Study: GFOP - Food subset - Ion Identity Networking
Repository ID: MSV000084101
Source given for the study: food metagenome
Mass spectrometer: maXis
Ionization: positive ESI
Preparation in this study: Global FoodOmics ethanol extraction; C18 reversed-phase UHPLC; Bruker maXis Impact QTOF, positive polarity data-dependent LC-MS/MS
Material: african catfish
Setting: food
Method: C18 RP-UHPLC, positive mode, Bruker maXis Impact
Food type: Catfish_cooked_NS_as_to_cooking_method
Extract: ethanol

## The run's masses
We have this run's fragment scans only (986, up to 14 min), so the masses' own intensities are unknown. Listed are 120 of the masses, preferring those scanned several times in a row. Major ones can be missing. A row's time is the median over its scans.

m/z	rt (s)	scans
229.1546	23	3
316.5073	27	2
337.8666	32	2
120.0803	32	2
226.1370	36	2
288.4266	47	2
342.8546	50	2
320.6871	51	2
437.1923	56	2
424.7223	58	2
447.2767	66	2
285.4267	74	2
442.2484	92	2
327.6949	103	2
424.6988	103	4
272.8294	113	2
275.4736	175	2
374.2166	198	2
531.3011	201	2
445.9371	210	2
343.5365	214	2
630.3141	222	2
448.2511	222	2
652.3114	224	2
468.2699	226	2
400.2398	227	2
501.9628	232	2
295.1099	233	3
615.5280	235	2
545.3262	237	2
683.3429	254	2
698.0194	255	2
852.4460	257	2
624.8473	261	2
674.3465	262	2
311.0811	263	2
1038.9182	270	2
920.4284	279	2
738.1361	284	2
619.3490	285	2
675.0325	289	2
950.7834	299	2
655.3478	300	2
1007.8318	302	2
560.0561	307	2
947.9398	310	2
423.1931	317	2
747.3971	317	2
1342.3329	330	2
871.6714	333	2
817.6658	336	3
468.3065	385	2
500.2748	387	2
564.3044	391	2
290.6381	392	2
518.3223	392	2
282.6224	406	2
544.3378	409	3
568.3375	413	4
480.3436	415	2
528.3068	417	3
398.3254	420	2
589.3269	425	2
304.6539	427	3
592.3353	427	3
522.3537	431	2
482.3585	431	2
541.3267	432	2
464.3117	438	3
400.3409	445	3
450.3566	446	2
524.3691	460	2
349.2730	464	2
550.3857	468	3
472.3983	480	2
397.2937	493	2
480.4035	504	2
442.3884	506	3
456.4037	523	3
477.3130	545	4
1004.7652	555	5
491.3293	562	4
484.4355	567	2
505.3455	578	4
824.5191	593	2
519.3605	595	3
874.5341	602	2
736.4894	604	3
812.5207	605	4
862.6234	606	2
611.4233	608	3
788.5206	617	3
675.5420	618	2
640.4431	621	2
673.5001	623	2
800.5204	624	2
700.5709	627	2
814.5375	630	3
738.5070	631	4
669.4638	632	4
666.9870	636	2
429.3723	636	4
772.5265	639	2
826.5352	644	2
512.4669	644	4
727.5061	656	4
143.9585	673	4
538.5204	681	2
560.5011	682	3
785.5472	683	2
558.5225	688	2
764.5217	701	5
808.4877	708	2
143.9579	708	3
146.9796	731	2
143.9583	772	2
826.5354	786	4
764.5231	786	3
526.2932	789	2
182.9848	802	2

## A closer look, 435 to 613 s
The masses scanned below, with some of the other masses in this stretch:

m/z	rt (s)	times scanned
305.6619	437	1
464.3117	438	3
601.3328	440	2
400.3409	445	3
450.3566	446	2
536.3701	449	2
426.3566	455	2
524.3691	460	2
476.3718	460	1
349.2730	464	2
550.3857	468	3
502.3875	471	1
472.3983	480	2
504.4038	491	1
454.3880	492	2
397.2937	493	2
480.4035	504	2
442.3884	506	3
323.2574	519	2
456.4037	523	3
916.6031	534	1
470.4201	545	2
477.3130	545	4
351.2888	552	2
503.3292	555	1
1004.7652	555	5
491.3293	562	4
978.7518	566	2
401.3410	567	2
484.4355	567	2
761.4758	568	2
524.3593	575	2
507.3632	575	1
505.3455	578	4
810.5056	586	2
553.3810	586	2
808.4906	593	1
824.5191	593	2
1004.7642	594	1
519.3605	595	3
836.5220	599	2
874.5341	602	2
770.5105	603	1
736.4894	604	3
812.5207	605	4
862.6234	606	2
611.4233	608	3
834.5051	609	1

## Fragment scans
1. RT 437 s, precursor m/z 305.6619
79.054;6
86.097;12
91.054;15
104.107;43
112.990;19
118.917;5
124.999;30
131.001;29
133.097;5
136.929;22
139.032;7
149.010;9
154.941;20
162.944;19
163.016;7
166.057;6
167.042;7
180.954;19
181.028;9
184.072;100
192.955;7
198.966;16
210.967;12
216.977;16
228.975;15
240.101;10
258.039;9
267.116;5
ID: Fragments with one fitting formula: 104.107 C5H14NO+, 91.054 C7H7+, 86.097 C5H12N+, 79.054 C6H7+. Possible markers: 104.107 (choline), 91.054 (benzyl or tropylium). No formula scored well. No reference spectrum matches.

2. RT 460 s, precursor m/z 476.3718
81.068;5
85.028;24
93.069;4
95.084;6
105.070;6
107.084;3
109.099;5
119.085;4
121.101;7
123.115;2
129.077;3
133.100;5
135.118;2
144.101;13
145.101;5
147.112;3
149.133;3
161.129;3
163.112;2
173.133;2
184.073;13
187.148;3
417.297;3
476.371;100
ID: acylcarnitine; CAR 22:4; C29H49NO4; [M+H]+. The chain is known only by its carbons and double bonds.
Peak formulas, by exact mass:
- 476.371 = C29H50NO4+ (precursor)
- 417.297 = C26H41O4+ (C3H9N lost)
- 144.101 = C7H14NO2+
- 133.100 = C10H13+
- 121.101 = C9H13+
- 119.085 = C9H11+
- 107.084 = C8H11+
- 105.070 = C8H9+
- 95.084 = C7H11+
- 93.069 = C7H9+
- 85.028 = C4H5O2+

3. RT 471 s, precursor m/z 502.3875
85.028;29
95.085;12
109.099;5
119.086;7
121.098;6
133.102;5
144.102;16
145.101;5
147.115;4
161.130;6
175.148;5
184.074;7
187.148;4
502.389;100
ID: Fragments with one fitting formula: 147.115 C11H15+, 95.085 C7H11+, 85.028 C4H5O2+. No formula scored well. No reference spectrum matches.

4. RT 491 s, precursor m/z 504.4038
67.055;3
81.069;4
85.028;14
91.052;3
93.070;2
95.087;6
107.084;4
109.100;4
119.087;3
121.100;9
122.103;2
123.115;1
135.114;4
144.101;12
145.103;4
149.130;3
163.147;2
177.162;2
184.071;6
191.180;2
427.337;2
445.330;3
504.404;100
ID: Fragments are those of a acylcarnitine. Mass fits CAR 24:4, C31H53NO4, as [M+H]+. The chain is known only by its carbons and double bonds.
Peak formulas, by exact mass:
- 504.404 = C31H54NO4+ (precursor)
- 445.330 = C28H45O4+ (C3H9N lost)
- 177.162 = C13H21+
- 163.147 = C12H19+
- 144.101 = C7H14NO2+
- 121.100 = C9H13+
- 109.100 = C8H13+
- 107.084 = C8H11+
- 93.070 = C7H9+
- 85.028 = C4H5O2+
- 81.069 = C6H9+
- 67.055 = C5H7+

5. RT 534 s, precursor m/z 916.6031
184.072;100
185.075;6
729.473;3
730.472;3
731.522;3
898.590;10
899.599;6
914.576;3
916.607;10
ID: Ion C52H87NO10P+, likely [M+H]+ of C52H86NO10P; structure open. Estimated probability 0.73. Class: Glycerophospholipids.
Peak formulas, by exact mass:
- 916.607 = C52H87NO10P+ (precursor)
- 898.590 = C52H85NO9P+ (H2O lost)
- 184.072 = C5H15NO4P+
Structure candidates for C52H86NO10P [M+H]+, most likely first:
- CCC=CCC=CCC=CCC=CCC=CC=CC(O)CCC(=O)OC(COC(=O)CCCCCCCCCCc1oc(CCCCC)c(C)c1C)COP(=O)([O-])OCC[N+](C)(C)C, p=0.06
- CCC=CCC=CCC=CCC=CCC=CC=CC(O)CCC(=O)OCC(COP(=O)([O-])OCC[N+](C)(C)C)OC(=O)CCCCCCCCCCc1oc(CCCCC)c(C)c1C, p=0.05
- something else, p=0.89

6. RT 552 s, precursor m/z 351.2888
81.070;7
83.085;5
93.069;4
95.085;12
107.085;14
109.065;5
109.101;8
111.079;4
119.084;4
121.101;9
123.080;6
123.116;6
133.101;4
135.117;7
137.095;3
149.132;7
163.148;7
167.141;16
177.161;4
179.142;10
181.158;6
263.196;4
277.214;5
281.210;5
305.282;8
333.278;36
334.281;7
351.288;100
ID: Tentatively 3,4-Dimethyl-5-pentyl-2-furanundecanoic acid, CCCCCc1oc(CCCCCCCCCCC(=O)O)c(C)c1C or a related isomer (C22H38O3, [M+H]+). Estimated probability 0.52.
Peak formulas, by exact mass:
- 351.288 = C22H39O3+ (precursor)
- 333.278 = C22H37O2+ (H2O lost)
- 305.282 = C21H37O+ (CH2O2 lost)
- 281.210 = C17H29O3+ (C5H10 lost)
- 277.214 = C18H29O2+ (C4H10O lost)
- 181.158 = C12H21O+
- 179.142 = C12H19O+
- 167.141 = C11H19O+
- 163.148 = C12H19+
- 149.132 = C11H17+
- 137.095 = C9H13O+
- 135.117 = C10H15+
- 133.101 = C10H13+
- 123.116 = C9H15+
- 123.080 = C8H11O+
- 121.101 = C9H13+
- 119.084 = C9H11+
- 111.079 = C7H11O+
- 109.101 = C8H13+
- 109.065 = C7H9O+
- 107.085 = C8H11+
- 95.085 = C7H11+
- 93.069 = C7H9+
- 83.085 = C6H11+
- 81.070 = C6H9+
Structure candidates for C22H38O3 [M+H]+, most likely first:
- 3,4-Dimethyl-5-pentyl-2-furanundecanoic acid, CCCCCc1oc(CCCCCCCCCCC(=O)O)c(C)c1C, p=0.41
- 11-(5-hexyl-4-methylfuran-2-yl)undecanoic acid, CCCCCCc1oc(CCCCCCCCCCC(=O)O)cc1C, p=0.04
- something else, p=0.55

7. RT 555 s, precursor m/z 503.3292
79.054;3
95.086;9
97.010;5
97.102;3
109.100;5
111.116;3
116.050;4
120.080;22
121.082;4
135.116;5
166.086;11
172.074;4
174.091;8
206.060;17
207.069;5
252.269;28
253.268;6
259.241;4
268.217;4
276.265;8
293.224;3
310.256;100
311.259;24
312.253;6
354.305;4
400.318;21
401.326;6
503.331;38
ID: Fragments with one fitting formula: 166.086 C9H12NO2+, 135.116 C10H15+, 95.086 C7H11+. Ranked ion formulas (unconfirmed): C29H47N2O3S+ 0.29. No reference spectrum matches.

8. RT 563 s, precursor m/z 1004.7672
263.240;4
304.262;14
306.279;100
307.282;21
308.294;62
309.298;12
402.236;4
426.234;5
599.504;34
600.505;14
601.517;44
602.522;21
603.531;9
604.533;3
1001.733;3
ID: Ion C59H107NO9P+, likely [M+H]+ of C59H106NO9P; structure open. Estimated probability 0.92. Class: Glycerophospholipids.
Peak formulas, by exact mass:
- 603.531 = C39H71O4+
- 601.517 = C39H69O4+
- 308.294 = C20H38NO+
- 306.279 = C20H36NO+
- 304.262 = C20H34NO+

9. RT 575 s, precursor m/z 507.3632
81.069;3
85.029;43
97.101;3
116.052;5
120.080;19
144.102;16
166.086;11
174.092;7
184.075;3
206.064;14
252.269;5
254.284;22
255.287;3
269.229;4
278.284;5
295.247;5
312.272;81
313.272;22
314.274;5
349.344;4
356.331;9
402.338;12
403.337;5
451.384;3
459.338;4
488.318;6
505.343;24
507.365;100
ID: Fragments with one fitting formula: 85.029 C4H5O2+. No formula scored well. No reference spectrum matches.

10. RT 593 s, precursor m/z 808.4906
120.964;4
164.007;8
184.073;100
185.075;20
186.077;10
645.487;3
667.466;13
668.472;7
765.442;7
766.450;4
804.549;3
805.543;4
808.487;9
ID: Tentative composition C45H72NNaO8P+. Estimated probability 0.87. Class: Glycerophospholipids. This ion alone may not settle the call.
Peak formulas, by exact mass:
- 808.487 = C45H72NNaO8P+ (precursor)
- 765.442 = C43H67NaO8P+ (C2H5N lost)
- 668.472 = C39H68NNaO4P+
- 164.007 = C2H8NNaO4P+

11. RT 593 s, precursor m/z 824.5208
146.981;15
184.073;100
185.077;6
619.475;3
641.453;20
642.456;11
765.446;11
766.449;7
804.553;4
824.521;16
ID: Tentative composition C46H76NNaO8P+. Estimated probability 0.87. Class: Glycerophospholipids.
Peak formulas, by exact mass:
- 824.521 = C46H76NNaO8P+ (precursor)
- 765.446 = C43H67NaO8P+ (C3H9N lost)
- 146.981 = C2H5NaO4P+

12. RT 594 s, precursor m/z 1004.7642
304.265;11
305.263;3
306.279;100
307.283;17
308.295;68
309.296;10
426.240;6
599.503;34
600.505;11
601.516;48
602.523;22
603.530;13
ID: Ion C59H107NO9P+, likely [M+H]+ of C59H106NO9P; structure open. Estimated probability 0.93. Class: Glycerophospholipids.
Peak formulas, by exact mass:
- 603.530 = C39H71O4+
- 601.516 = C39H69O4+
- 599.503 = C39H67O4+
- 308.295 = C20H38NO+
- 306.279 = C20H36NO+

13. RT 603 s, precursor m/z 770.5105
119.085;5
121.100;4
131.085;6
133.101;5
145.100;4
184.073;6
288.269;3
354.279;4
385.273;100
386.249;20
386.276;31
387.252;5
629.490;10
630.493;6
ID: Tentative composition C45H73NO7P+. Estimated probability 0.86. Class: Glycerophospholipids.
Peak formulas, by exact mass:
- 629.490 = C43H65O3+
- 385.273 = C25H37O3+
- 354.279 = C24H36NO+
- 184.073 = C5H15NO4P+
- 145.100 = C11H13+
- 133.101 = C10H13+
- 131.085 = C10H11+
- 119.085 = C9H11+

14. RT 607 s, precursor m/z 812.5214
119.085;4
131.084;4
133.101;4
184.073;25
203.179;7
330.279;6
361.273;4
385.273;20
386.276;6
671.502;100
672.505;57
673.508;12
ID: The ion is C47H75NO8P+. Estimated probability 0.99. Class: Glycerophospholipids.
Peak formulas, by exact mass:
- 671.502 = C45H67O4+
- 385.273 = C25H37O3+
- 330.279 = C22H36NO+
- 203.179 = C15H23+
- 184.073 = C5H15NO4P+
- 119.085 = C9H11+

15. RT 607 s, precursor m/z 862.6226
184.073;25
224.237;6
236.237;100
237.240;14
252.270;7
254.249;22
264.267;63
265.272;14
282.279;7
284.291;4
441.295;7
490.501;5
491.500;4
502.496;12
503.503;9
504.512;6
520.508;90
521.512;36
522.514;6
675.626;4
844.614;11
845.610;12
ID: A weak lead: Hex2Cer 34:1;O2, C46H87NO13, [M+H]+. Estimated probability 0.59.
Peak formulas, by exact mass:
- 844.614 = C46H86NO12+ (H2O lost)
- 520.508 = C34H66NO2+
- 504.512 = C34H66NO+
- 502.496 = C34H64NO+
- 441.295 = C28H41O4+
- 282.279 = C18H36NO+
- 264.267 = C18H34N+
- 236.237 = C16H30N+
- 224.237 = C15H30N+

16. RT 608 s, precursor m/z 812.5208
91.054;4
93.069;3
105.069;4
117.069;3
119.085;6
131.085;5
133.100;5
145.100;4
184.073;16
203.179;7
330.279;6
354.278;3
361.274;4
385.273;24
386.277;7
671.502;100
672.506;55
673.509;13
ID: The ion is C47H75NO8P+. Estimated probability 0.99. Class: Glycerophospholipids.
Peak formulas, by exact mass:
- 672.506 = C41H71NO4P+
- 671.502 = C45H67O4+
- 385.273 = C25H37O3+
- 330.279 = C22H36NO+
- 203.179 = C15H23+
- 184.073 = C5H15NO4P+
- 133.100 = C10H13+
- 131.085 = C10H11+
- 119.085 = C9H11+

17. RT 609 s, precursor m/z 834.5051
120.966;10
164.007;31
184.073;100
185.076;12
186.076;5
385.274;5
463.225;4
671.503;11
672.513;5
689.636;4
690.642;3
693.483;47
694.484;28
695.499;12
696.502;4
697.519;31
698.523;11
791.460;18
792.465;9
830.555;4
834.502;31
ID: Tentative composition C47H74NNaO8P+. Estimated probability 0.87. Class: Glycerophospholipids. This ion alone may not settle the call.
Peak formulas, by exact mass:
- 834.502 = C47H74NNaO8P+ (precursor)
- 791.460 = C45H69NaO8P+ (C2H5N lost)
- 671.503 = C45H67O4+
- 164.007 = C2H8NNaO4P+

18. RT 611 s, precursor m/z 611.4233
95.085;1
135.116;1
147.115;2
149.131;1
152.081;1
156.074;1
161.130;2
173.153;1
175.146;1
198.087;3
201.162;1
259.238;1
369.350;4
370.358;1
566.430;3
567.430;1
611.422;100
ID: Precursor loses CO2 to 567.430. Fragments with one fitting formula: 147.115 C11H15+, 135.116 C10H15+, 95.085 C7H11+. No formula scored well. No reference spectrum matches.

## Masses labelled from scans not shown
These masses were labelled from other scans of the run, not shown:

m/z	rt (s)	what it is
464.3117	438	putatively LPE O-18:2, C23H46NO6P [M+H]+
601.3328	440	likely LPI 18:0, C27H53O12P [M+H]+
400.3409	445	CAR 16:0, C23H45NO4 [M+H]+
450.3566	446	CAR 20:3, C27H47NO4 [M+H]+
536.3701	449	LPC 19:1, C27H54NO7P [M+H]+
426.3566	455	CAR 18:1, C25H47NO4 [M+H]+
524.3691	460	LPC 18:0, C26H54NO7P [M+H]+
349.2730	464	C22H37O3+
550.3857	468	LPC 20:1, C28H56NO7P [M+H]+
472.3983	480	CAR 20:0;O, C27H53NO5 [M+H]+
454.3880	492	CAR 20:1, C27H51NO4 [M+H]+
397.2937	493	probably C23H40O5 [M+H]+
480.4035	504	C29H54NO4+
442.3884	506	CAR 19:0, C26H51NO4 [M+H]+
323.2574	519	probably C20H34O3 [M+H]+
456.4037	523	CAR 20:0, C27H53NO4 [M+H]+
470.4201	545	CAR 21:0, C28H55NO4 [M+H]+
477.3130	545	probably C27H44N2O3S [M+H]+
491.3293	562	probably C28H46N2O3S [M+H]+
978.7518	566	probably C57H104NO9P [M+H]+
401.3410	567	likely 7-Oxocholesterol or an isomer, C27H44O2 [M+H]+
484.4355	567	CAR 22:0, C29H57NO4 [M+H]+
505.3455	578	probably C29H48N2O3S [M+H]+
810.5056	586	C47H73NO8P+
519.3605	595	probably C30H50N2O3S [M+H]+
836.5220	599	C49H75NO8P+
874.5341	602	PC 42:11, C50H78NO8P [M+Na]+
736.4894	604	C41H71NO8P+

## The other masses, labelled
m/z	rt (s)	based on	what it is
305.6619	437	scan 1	no label
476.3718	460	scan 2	CAR 22:4, C29H49NO4 [M+H]+
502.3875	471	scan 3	no label
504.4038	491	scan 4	CAR 24:4, C31H53NO4 [M+H]+
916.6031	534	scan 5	probably C52H86NO10P [M+H]+
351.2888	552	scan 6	tentatively 3,4-Dimethyl-5-pentyl-2-furanundecanoic acid or an isomer, C22H38O3 [M+H]+
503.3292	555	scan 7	no label
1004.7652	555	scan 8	probably C59H106NO9P [M+H]+
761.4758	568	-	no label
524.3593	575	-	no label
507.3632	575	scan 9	no label
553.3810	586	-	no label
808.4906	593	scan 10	tentatively C45H72NNaO8P+
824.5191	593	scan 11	tentatively C46H76NNaO8P+
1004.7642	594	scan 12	probably C59H106NO9P [M+H]+
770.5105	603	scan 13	tentatively C45H73NO7P+
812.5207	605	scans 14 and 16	C47H75NO8P+
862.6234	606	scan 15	tentatively Hex2Cer 34:1;O2, C46H87NO13 [M+H]+
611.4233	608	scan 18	no label
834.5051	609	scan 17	tentatively C47H74NNaO8P+